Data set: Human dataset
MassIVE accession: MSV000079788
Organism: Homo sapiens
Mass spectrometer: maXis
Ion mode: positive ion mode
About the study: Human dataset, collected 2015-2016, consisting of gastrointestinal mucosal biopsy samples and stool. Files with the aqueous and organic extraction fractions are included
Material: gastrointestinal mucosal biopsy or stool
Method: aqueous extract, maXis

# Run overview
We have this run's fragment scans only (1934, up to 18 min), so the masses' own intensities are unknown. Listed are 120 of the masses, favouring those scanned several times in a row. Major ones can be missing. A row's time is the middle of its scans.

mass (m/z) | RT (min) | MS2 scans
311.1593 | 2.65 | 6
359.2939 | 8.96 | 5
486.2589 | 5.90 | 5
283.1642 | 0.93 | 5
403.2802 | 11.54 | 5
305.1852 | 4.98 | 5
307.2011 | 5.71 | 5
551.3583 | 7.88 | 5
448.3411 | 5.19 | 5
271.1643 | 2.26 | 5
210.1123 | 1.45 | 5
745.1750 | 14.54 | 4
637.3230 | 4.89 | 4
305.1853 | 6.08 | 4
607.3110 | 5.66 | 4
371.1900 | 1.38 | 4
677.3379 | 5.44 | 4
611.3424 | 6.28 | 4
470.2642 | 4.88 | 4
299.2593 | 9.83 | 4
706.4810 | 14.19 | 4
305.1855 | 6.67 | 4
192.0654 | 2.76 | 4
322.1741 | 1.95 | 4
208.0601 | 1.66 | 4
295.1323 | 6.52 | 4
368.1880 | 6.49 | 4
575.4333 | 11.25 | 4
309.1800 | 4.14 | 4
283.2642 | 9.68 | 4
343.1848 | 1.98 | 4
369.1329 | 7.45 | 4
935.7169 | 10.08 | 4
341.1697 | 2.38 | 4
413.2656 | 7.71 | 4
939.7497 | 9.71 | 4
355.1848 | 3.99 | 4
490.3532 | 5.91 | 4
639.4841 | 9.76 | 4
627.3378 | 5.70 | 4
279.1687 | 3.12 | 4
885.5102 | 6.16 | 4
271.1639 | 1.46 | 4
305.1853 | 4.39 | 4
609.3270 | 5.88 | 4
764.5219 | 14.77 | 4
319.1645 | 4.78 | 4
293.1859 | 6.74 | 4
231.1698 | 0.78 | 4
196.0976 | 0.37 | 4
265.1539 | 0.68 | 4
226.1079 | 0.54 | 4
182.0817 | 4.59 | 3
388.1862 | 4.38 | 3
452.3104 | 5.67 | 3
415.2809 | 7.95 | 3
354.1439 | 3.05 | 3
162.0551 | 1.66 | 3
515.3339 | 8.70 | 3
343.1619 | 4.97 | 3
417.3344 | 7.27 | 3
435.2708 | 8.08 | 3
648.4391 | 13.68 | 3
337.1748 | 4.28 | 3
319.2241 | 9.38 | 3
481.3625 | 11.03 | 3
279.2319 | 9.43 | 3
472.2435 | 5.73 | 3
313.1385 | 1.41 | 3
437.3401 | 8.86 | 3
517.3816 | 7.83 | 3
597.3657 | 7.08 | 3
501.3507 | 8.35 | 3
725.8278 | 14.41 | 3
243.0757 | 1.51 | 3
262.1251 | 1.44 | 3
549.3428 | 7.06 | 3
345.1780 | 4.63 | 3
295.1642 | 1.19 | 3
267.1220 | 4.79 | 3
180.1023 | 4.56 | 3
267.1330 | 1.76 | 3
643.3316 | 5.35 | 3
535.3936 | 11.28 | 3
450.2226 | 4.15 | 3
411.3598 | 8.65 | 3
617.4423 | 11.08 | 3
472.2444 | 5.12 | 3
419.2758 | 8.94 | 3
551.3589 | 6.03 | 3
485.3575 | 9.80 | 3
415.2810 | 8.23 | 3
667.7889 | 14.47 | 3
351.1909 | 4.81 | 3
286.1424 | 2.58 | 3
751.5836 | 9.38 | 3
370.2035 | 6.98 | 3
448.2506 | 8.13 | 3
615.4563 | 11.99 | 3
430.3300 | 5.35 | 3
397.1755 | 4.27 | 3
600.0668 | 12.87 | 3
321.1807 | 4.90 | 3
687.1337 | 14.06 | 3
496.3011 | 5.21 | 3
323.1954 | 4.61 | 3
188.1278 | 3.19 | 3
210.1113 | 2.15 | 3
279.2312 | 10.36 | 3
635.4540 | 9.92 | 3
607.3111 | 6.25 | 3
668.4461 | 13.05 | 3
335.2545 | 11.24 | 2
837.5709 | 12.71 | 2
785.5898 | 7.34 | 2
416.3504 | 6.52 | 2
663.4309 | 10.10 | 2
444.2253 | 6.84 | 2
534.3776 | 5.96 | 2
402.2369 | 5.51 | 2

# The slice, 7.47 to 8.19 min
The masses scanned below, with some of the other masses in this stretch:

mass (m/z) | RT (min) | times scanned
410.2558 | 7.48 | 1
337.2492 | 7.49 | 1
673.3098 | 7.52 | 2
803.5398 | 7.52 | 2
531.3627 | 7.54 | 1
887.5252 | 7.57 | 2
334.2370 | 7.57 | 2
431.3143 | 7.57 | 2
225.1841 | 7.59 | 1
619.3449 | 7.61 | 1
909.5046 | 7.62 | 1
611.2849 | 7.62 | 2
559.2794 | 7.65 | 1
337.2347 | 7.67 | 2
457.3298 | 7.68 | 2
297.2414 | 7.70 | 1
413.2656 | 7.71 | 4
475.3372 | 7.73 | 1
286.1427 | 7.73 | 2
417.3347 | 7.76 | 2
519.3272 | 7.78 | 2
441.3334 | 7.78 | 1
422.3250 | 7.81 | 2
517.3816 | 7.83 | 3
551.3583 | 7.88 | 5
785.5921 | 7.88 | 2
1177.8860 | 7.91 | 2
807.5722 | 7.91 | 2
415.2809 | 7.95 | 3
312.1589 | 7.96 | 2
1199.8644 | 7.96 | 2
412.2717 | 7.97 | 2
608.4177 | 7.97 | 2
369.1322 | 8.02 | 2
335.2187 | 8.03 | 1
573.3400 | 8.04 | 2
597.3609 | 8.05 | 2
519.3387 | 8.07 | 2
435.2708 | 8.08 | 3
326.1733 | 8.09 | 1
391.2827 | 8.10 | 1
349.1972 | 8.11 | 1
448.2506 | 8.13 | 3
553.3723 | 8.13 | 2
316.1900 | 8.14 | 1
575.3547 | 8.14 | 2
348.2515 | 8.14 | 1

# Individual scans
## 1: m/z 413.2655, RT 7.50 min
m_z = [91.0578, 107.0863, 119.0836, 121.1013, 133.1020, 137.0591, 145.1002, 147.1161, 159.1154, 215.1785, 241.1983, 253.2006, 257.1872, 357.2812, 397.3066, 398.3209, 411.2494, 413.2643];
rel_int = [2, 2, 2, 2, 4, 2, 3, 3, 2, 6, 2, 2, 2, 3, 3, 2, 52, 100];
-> Ion formula probably C24H38NaO4+.

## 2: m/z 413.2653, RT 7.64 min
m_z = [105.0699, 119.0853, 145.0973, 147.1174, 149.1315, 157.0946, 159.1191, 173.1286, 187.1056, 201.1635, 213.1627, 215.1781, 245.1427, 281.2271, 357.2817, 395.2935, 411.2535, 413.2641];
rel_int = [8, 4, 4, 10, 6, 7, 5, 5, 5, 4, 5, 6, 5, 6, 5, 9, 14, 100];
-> Ion formula probably C24H38NaO4+.

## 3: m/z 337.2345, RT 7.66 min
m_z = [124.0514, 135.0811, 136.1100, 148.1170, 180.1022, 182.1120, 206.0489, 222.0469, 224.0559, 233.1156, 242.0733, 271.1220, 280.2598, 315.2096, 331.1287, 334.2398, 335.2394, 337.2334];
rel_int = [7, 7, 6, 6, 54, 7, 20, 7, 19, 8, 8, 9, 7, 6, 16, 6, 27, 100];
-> By mass alone: 135.0811 C9H11O+.

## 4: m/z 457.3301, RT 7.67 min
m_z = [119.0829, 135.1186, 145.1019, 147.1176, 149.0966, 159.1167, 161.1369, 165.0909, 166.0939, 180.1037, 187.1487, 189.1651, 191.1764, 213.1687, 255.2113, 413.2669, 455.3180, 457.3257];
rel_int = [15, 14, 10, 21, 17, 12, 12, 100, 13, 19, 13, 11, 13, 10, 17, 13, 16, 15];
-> Ion formula probably C29H45O4+. (p = 0.82).
Structure candidates for C29H44O4 [M+H]+, most likely first: CC(=CCCC(C)=CCCC1(C)CCc2c(C)c(O)c(C)c(C)c2O1)CCC=C(CO)CO (0.38) | CC(=O)OC1CCC2(C)C(=CCC3C2CCC2(C)C(C(C)C4CCC(C)C(=O)O4)CCC32)C1 (0.08) | CC(=O)OC1CCC2(C)C(=CCC3C2CCC2(C)C(C(C)C4OC4C(=O)C(C)C)CCC32)C1 (0.05) | none of these (0.49)
Peak formulas, by exact mass: 413.2669: C26H37O4+ (C3H8 lost) | 255.2113: C19H27+ | 189.1651: C14H21+ | 187.1487: C14H19+ | 165.0909: C10H13O2+ | 159.1167: C12H15+ | 149.0966: C10H13O+ | 147.1176: C11H15+ | 145.1019: C11H13+

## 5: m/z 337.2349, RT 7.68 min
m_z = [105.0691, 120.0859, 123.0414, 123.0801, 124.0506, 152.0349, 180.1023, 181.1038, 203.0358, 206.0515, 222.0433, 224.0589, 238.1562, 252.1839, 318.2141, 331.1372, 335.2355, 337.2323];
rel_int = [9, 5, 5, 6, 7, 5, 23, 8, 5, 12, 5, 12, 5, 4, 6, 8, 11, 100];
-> No annotation.

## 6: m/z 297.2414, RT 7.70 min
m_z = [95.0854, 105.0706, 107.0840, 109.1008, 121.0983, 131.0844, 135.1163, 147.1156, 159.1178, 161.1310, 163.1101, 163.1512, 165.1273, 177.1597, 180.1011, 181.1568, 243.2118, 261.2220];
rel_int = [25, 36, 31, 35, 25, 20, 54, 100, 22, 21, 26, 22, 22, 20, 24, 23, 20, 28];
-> Composition C18H33O3+; not identified further. This scan alone may not settle the call. (p = 0.98).
Peak formulas, by exact mass: 261.2220: C18H29O+ (2 H2O lost) | 243.2118: C18H27+ (3 H2O lost) | 165.1273: C11H17O+ | 159.1178: C12H15+ | 147.1156: C11H15+ | 135.1163: C10H15+ | 131.0844: C10H11+ | 109.1008: C8H13+ | 105.0706: C8H9+ | 95.0854: C7H11+

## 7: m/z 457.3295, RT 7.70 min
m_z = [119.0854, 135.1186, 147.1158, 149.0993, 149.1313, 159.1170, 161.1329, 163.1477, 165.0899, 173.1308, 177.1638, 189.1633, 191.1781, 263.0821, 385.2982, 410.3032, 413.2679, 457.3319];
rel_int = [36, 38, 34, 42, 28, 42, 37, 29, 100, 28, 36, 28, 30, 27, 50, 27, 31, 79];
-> Ion formula probably C29H45O4+. (p = 0.59).
Peak formulas, by exact mass: 457.3319: C29H45O4+ (precursor) | 413.2679: C26H37O4+ (C3H8 lost) | 191.1781: C14H23+ | 189.1633: C14H21+ | 177.1638: C13H21+ | 165.0899: C10H13O2+ | 163.1477: C12H19+ | 161.1329: C12H17+ | 159.1170: C12H15+ | 149.1313: C11H17+ | 147.1158: C11H15+ | 119.0854: C9H11+

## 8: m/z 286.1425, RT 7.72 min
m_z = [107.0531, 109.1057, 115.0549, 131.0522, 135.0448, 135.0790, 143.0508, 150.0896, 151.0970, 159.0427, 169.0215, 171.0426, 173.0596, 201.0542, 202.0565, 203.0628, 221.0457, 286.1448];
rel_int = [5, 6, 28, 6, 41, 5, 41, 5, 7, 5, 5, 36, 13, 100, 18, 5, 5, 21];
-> Composition C17H20NO3+; not identified further. This scan alone may not settle the call. (p = 0.96).
Peak formulas, by exact mass: 286.1448: C17H20NO3+ (precursor) | 201.0542: C12H9O3+ (C5H11N lost) | 173.0596: C11H9O2+ | 135.0448: C8H7O2+ | 115.0549: C9H7+

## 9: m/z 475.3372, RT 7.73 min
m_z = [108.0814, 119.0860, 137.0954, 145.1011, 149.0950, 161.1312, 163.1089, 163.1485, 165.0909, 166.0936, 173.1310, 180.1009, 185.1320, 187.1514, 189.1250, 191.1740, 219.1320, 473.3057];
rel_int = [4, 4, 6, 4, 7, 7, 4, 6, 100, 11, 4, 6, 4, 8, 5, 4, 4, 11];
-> Ion formula probably C29H47O5+. This ion alone may not settle the call. (p = 0.50).
Peak formulas, by exact mass: 165.0909: C10H13O2+ | 163.1485: C12H19+ | 149.0950: C10H13O+ | 137.0954: C9H13O+ | 119.0860: C9H11+

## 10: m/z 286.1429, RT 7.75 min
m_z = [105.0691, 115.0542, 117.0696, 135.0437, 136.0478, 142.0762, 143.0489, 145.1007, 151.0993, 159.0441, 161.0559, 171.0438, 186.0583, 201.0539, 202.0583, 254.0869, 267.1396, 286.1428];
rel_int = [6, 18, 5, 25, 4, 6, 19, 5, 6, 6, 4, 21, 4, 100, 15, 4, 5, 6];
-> [M+H]+ of C17H19NO3. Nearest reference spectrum Piperine, O=C(C=CC=Cc1ccc2c(c1)OCO2)N1CCCCC1; the fit is partial, so an isomer is as likely. (Alkaloids and derivatives).
Peak formulas, by exact mass: 286.1428: C17H20NO3+ (precursor) | 201.0539: C12H9O3+ (C5H11N lost) | 171.0438: C11H7O2+ | 159.0441: C10H7O2+ | 143.0489: C10H7O+ | 135.0437: C8H7O2+ | 115.0542: C9H7+

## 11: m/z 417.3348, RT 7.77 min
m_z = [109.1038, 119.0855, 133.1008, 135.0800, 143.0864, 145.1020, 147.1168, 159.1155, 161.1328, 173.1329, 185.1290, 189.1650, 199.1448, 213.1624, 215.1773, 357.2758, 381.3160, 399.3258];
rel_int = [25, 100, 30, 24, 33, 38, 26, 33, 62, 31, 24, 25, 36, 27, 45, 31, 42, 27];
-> Composition C27H45O3+; not identified further. (p = 1.00). Class: Steroids and steroid derivatives.
Structure candidates, most likely first: Calcitriol, C=C1C(=CC=C2CCCC3(C)C2CCC3C(C)CCCC(C)(C)O)CC(O)CC1O as [M+H]+ (0.17) | 3alpha,12alpha,25-Trihydroxy-5beta-cholestan-7-one, CC(CCCC(C)(C)O)C1CCC2C3C(=O)CC4CC(O)CCC4(C)C3CC(O)C12C as [M+H-H2O]+ (0.08) | 7alpha,12alpha,24-trihydroxy-5beta-cholestan-3-one, CC(C)C(O)CCC(C)C1CCC2C3C(O)CC4CC(=O)CCC4(C)C3CC(O)C12C as [M+H-H2O]+ (0.07) | CC(CCC(O)C(C)(C)O)C1CCC2C3C(O)CC4CC(=O)CCC4(C)C3CCC12C as [M+H-H2O]+ (0.06) | none of these (0.62)
Peak formulas, by exact mass: 399.3258: C27H43O2+ (H2O lost) | 381.3160: C27H41O+ (2 H2O lost) | 213.1624: C16H21+ | 189.1650: C14H21+ | 173.1329: C13H17+ | 161.1328: C12H17+ | 147.1168: C11H15+ | 145.1020: C11H13+ | 143.0864: C11H11+ | 135.0800: C9H11O+ | 133.1008: C10H13+ | 119.0855: C9H11+

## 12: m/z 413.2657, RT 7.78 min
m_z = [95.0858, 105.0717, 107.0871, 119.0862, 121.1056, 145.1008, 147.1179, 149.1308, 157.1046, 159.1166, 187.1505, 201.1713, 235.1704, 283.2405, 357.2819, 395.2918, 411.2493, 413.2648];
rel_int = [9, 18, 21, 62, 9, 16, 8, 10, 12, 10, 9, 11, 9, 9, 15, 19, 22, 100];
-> Ion formula probably C24H38NaO4+. This scan alone may not settle the call.

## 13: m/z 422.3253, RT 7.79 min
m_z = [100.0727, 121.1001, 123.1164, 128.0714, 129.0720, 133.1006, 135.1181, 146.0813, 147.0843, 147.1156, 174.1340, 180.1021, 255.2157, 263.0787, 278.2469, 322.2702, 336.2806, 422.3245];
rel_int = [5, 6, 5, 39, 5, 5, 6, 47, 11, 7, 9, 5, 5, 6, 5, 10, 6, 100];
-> Composition C25H44NO4+; not identified further. (p = 0.91).
Peak formulas, by exact mass: 422.3245: C25H44NO4+ (precursor) | 278.2469: C18H32NO+ | 180.1021: C10H14NO2+ | 146.0813: C6H12NO3+ | 135.1181: C10H15+ | 133.1006: C10H13+ | 128.0714: C6H10NO2+ | 123.1164: C9H15+ | 121.1001: C9H13+

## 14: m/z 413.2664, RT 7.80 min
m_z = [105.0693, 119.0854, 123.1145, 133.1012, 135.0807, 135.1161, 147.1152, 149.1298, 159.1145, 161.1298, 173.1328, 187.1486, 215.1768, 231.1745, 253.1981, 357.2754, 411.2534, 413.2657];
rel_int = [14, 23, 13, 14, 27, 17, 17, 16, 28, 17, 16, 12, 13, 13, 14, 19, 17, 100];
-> Ion formula probably C24H38NaO4+. (p = 0.68). Class: Steroids and steroid derivatives.
Structure candidates for C24H38O4 [M+Na]+, most likely first: Apocholic acid, CC(CCC(=O)O)C1CCC2=C3CCC4CC(O)CCC4(C)C3CC(O)C21C (0.25) | 3beta,7beta-Dihydroxychol-5-en-24-oic Acid, CC(CCC(=O)O)C1CCC2C3C(O)C=C4CC(O)CCC4(C)C3CCC12C (0.03) | none of these (0.72)
Peak formulas, by exact mass: 413.2657: C24H38NaO4+ (precursor) | 357.2754: C22H38NaO2+ (C2O2 lost) | 231.1745: C16H23O+ | 187.1486: C14H19+ | 173.1328: C13H17+ | 135.1161: C10H15+ | 135.0807: C9H11O+ | 133.1012: C10H13+ | 119.0854: C9H11+ | 105.0693: C8H9+

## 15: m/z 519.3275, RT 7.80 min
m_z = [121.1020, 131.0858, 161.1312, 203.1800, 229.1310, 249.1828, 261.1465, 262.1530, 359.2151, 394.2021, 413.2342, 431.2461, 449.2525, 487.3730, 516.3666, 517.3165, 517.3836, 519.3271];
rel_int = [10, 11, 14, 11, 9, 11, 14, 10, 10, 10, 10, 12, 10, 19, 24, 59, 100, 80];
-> By mass alone: 131.0858 C10H11+, 121.1020 C9H13+.

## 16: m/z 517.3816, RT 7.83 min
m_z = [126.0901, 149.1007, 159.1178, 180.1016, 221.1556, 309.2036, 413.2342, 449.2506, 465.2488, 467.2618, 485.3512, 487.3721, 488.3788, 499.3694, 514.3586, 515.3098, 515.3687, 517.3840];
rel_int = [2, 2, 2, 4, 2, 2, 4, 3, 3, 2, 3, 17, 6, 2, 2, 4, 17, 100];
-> Precursor loses CH2O to 487.3721. By mass alone: 159.1178 C12H15+.

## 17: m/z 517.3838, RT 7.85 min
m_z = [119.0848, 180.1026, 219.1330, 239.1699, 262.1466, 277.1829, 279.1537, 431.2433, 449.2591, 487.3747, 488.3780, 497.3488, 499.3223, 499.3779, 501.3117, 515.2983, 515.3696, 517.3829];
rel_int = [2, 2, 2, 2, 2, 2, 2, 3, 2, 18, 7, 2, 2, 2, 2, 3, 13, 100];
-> Precursor loses CH2O to 487.3747.

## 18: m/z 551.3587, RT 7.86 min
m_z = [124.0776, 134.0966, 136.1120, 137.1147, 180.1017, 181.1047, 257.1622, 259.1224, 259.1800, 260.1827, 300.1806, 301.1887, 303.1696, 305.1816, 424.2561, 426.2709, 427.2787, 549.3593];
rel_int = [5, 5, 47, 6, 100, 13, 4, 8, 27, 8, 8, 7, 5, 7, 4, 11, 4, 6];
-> By mass alone: 136.1120 C9H14N+, 134.0966 C9H12N+.

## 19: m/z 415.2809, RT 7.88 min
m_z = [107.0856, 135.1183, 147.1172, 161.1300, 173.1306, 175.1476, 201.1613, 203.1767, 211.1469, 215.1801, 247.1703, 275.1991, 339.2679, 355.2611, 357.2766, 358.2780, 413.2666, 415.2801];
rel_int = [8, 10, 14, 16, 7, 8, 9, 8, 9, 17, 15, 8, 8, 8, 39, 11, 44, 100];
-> Composition C24H40NaO4+; not identified further. (p = 1.00). Class: Steroids and steroid derivatives.
Peak formulas, by exact mass: 415.2801: C24H40NaO4+ (precursor) | 355.2611: C22H36NaO2+ (C2H4O2 lost) | 247.1703: C16H23O2+ | 215.1801: C16H23+ | 175.1476: C13H19+ | 147.1172: C11H15+ | 107.0856: C8H11+

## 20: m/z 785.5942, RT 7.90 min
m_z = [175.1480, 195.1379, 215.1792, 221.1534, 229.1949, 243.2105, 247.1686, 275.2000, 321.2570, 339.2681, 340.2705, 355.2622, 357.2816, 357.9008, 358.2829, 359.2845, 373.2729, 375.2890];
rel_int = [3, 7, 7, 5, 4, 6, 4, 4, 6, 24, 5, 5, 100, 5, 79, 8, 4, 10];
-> Composition C48H81O8+; not identified further. (p = 1.00). Class: Steroids and steroid derivatives.
Peak formulas, by exact mass: 375.2890: C24H39O3+ | 357.2816: C24H37O2+ | 355.2622: C24H35O2+ | 339.2681: C24H35O+ | 321.2570: C24H33+ | 275.2000: C18H27O2+ | 247.1686: C16H23O2+ | 243.2105: C18H27+ | 221.1534: C14H21O2+ | 215.1792: C16H23+ | 195.1379: C12H19O2+

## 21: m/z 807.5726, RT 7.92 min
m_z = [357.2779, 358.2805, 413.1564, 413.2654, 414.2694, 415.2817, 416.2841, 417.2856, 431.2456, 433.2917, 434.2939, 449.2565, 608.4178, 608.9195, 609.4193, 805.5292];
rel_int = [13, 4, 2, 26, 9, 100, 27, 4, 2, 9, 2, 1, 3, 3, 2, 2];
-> Composition C48H80NaO8+; not identified further. (p = 1.00). Class: Steroids and steroid derivatives.
Peak formulas, by exact mass: 413.2654: C24H38NaO4+

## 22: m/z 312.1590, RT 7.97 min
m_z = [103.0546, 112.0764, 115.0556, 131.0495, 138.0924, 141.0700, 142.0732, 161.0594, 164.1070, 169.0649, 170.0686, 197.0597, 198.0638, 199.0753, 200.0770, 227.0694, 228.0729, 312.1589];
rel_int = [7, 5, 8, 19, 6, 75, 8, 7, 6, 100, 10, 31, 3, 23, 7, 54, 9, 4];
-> Composition C19H22NO3+; not identified further. (p = 1.00). Class: Benzodioxoles.
Peak formulas, by exact mass: 312.1589: C19H22NO3+ (precursor) | 227.0694: C14H11O3+ (C5H11N lost) | 199.0753: C13H11O2+ | 197.0597: C13H9O2+ | 169.0649: C12H9O+ | 164.1070: C10H14NO+ | 161.0594: C10H9O2+ | 141.0700: C11H9+ | 138.0924: C8H12NO+ | 131.0495: C9H7O+ | 112.0764: C6H10NO+ | 103.0546: C8H7+

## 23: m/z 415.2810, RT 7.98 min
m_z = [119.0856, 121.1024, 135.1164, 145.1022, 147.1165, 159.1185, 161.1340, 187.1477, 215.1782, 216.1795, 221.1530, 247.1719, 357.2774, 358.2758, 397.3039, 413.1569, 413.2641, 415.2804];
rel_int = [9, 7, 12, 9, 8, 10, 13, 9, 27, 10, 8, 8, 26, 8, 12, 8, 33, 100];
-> Composition C24H40NaO4+; not identified further. (p = 0.99). Class: Steroids and steroid derivatives.
Peak formulas, by exact mass: 415.2804: C24H40NaO4+ (precursor) | 221.1530: C14H21O2+ | 187.1477: C14H19+ | 147.1165: C11H15+ | 145.1022: C11H13+ | 135.1164: C10H15+ | 121.1024: C9H13+ | 119.0856: C9H11+

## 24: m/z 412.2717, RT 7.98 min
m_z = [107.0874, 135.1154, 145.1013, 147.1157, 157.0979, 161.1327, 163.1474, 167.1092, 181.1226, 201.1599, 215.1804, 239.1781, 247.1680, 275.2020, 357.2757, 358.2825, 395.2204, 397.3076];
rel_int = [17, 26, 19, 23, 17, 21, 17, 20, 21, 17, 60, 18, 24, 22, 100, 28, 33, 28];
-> By mass alone: 161.1327 C12H17+, 145.1013 C11H13+.

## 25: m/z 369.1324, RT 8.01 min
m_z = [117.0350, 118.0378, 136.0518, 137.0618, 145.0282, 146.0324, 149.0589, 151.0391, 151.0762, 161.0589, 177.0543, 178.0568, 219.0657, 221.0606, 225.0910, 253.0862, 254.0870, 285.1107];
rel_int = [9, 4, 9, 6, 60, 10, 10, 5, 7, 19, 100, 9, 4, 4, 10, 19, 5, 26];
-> [M+H]+, C21H20O6, COc1cc(C=CC(=O)CC(=O)C=Cc2ccc(O)c(OC)c2)ccc1O, curcumin [level 2] The isomer COc1cc(C=CC(=O)C=C(O)C=Cc2ccc(O)c(OC)c2)ccc1O fits about as well. Class: Phenylpropanoids and polyketides / Diarylheptanoids.
Peak formulas, by exact mass: 285.1107: C17H17O4+ (C4H4O2 lost) | 253.0862: C16H13O3+ | 225.0910: C15H13O2+ | 221.0606: C15H9O2+ | 219.0657: C12H11O4+ | 177.0543: C10H9O3+ | 161.0589: C10H9O2+ | 151.0762: C9H11O2+ | 151.0391: C8H7O3+ | 149.0589: C9H9O2+ | 145.0282: C9H5O2+

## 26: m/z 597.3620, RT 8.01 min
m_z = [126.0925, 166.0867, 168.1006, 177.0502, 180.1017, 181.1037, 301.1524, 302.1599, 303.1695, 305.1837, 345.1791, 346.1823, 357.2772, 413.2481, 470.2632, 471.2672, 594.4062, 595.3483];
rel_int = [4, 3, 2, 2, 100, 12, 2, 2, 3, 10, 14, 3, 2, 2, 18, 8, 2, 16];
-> Tentatively Stercobilinogen, CCC1C(=O)NC(Cc2[nH]c(Cc3[nH]c(CC4NC(=O)C(C)C4CC)c(C)c3CCC(=O)O)c(CCC(=O)O)c2C)C1C or a related isomer (C33H48N4O6, [M+H]+). (p = 0.52). Class: Tetrapyrroles and derivatives.
Structure candidates for C33H48N4O6 [M+H]+, most likely first: Stercobilinogen, CCC1C(=O)NC(Cc2[nH]c(Cc3[nH]c(CC4NC(=O)C(C)C4CC)c(C)c3CCC(=O)O)c(CCC(=O)O)c2C)C1C (0.42) | none of these (0.58)
Peak formulas, by exact mass: 470.2632: C26H36N3O5+ | 180.1017: C10H14NO2+ | 126.0925: C7H12NO+

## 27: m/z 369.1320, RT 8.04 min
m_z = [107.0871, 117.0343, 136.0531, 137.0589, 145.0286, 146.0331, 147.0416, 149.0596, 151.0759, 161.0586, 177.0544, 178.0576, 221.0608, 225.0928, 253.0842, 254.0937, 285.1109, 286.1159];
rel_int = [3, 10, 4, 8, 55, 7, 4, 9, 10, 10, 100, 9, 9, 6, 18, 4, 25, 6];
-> C21H20O6, [M+H]+: curcumin or an isomer (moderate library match). COc1cc(C=CC(=O)CC(=O)C=Cc2ccc(O)c(OC)c2)ccc1O Alternative with the same formula: COc1cc(C=CC(=O)C=C(O)C=Cc2ccc(O)c(OC)c2)ccc1O. Compound class: Diarylheptanoids.
Peak formulas, by exact mass: 285.1109: C17H17O4+ (C4H4O2 lost) | 253.0842: C16H13O3+ | 221.0608: C15H9O2+ | 177.0544: C10H9O3+ | 161.0586: C10H9O2+ | 151.0759: C9H11O2+ | 149.0596: C9H9O2+ | 145.0286: C9H5O2+ | 137.0589: C8H9O2+ | 117.0343: C8H5O+

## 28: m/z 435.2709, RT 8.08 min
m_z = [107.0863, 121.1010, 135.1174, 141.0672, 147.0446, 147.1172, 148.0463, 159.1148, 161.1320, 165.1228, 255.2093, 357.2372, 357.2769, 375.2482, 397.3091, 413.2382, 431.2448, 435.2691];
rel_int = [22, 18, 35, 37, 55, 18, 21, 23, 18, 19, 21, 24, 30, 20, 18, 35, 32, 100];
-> Tentatively CC(=CC(C)CC(CO)CC(C)CC(C)C(C)O)C=C(CC(C)C(=O)O)C(=O)O or a related isomer (C23H40O6, [M+Na]+). This scan alone may not settle the call. (p = 0.69).
Structure candidates for C23H40O6 [M+Na]+, most likely first: CC(=CC(C)CC(CO)CC(C)CC(C)C(C)O)C=C(CC(C)C(=O)O)C(=O)O (0.27) | none of these (0.73)
Peak formulas, by exact mass: 435.2691: C23H40NaO6+ (precursor) | 375.2482: C21H36NaO4+ (C2H4O2 lost) | 357.2769: C22H38NaO2+ (CH2O4 lost) | 161.1320: C12H17+ | 147.1172: C11H15+ | 147.0446: C9H7O2+ | 135.1174: C10H15+ | 121.1010: C9H13+ | 107.0863: C8H11+

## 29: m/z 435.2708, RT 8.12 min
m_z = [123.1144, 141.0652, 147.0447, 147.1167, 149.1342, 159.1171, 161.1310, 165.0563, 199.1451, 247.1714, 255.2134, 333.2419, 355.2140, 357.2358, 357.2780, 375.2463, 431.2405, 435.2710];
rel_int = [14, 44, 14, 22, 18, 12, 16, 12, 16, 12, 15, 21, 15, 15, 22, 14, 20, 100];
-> Ion formula probably C23H40NaO6+. This scan alone may not settle the call.

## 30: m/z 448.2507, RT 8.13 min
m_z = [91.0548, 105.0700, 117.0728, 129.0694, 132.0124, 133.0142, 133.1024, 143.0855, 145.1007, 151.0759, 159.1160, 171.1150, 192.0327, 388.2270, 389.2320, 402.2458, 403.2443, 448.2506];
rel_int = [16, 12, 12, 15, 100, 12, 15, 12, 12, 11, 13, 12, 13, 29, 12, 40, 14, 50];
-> Ion formula probably C25H38NO4S+. This scan alone may not settle the call. (p = 0.80).
Peak formulas, by exact mass: 448.2506: C25H38NO4S+ (precursor) | 402.2458: C24H36NO2S+ (CH2O2 lost) | 192.0327: C6H10NO4S+ | 159.1160: C12H15+ | 151.0759: C9H11O2+ | 145.1007: C11H13+ | 143.0855: C11H11+ | 133.1024: C10H13+ | 132.0124: C4H6NO2S+ | 129.0694: C10H9+ | 117.0728: C6H13S+ | 105.0700: C8H9+ | 91.0548: C7H7+

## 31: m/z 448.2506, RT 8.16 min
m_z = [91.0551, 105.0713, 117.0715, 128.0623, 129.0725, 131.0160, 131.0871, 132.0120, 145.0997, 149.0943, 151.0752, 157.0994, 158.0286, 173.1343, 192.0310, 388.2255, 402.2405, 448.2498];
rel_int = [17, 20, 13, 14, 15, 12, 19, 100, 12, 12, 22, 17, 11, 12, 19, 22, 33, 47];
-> Ion formula probably C25H38NO4S+. This scan alone may not settle the call.

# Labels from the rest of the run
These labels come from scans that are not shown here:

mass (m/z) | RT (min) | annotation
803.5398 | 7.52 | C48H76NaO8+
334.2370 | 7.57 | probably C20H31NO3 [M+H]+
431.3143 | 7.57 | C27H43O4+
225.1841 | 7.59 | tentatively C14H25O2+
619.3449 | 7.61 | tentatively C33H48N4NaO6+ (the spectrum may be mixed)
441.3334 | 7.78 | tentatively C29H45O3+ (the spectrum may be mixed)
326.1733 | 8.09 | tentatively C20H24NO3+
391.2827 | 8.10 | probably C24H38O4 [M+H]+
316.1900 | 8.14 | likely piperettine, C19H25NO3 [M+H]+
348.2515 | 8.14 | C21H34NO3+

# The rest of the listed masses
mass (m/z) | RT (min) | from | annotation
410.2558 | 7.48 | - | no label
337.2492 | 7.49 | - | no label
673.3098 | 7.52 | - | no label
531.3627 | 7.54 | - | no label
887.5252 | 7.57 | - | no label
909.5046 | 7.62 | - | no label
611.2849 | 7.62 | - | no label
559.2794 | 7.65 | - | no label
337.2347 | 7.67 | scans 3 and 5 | no label
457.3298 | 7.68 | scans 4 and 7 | tentatively C29H45O4+
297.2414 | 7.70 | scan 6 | probably C18H33O3+
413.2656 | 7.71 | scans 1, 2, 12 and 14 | tentatively C24H38NaO4+
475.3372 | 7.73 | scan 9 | tentatively C29H47O5+
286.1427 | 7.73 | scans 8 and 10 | tentatively Piperine or an isomer, C17H19NO3 [M+H]+
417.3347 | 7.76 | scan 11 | C27H45O3+
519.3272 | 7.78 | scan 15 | no label
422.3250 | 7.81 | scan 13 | C25H44NO4+
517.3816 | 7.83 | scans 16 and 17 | no label
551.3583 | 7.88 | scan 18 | no label
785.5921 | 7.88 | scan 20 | C48H81O8+
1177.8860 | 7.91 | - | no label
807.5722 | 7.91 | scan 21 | C48H80NaO8+
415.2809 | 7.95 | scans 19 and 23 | C24H40NaO4+
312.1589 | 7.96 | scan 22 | C19H22NO3+
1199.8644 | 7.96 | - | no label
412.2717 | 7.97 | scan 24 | no label
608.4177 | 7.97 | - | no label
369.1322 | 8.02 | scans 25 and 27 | putatively curcumin or an isomer, C21H20O6 [M+H]+
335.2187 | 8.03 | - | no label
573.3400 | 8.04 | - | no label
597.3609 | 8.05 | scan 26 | tentatively Stercobilinogen or an isomer, C33H48N4O6 [M+H]+
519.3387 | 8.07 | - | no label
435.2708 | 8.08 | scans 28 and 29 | tentatively CC(=CC(C)CC(CO)CC(C)CC(C)C(C)O)C=C(CC(C)C(=O)O)C(=O)O or an isomer, C23H40O6 [M+Na]+
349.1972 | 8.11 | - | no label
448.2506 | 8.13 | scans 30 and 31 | tentatively C25H38NO4S+
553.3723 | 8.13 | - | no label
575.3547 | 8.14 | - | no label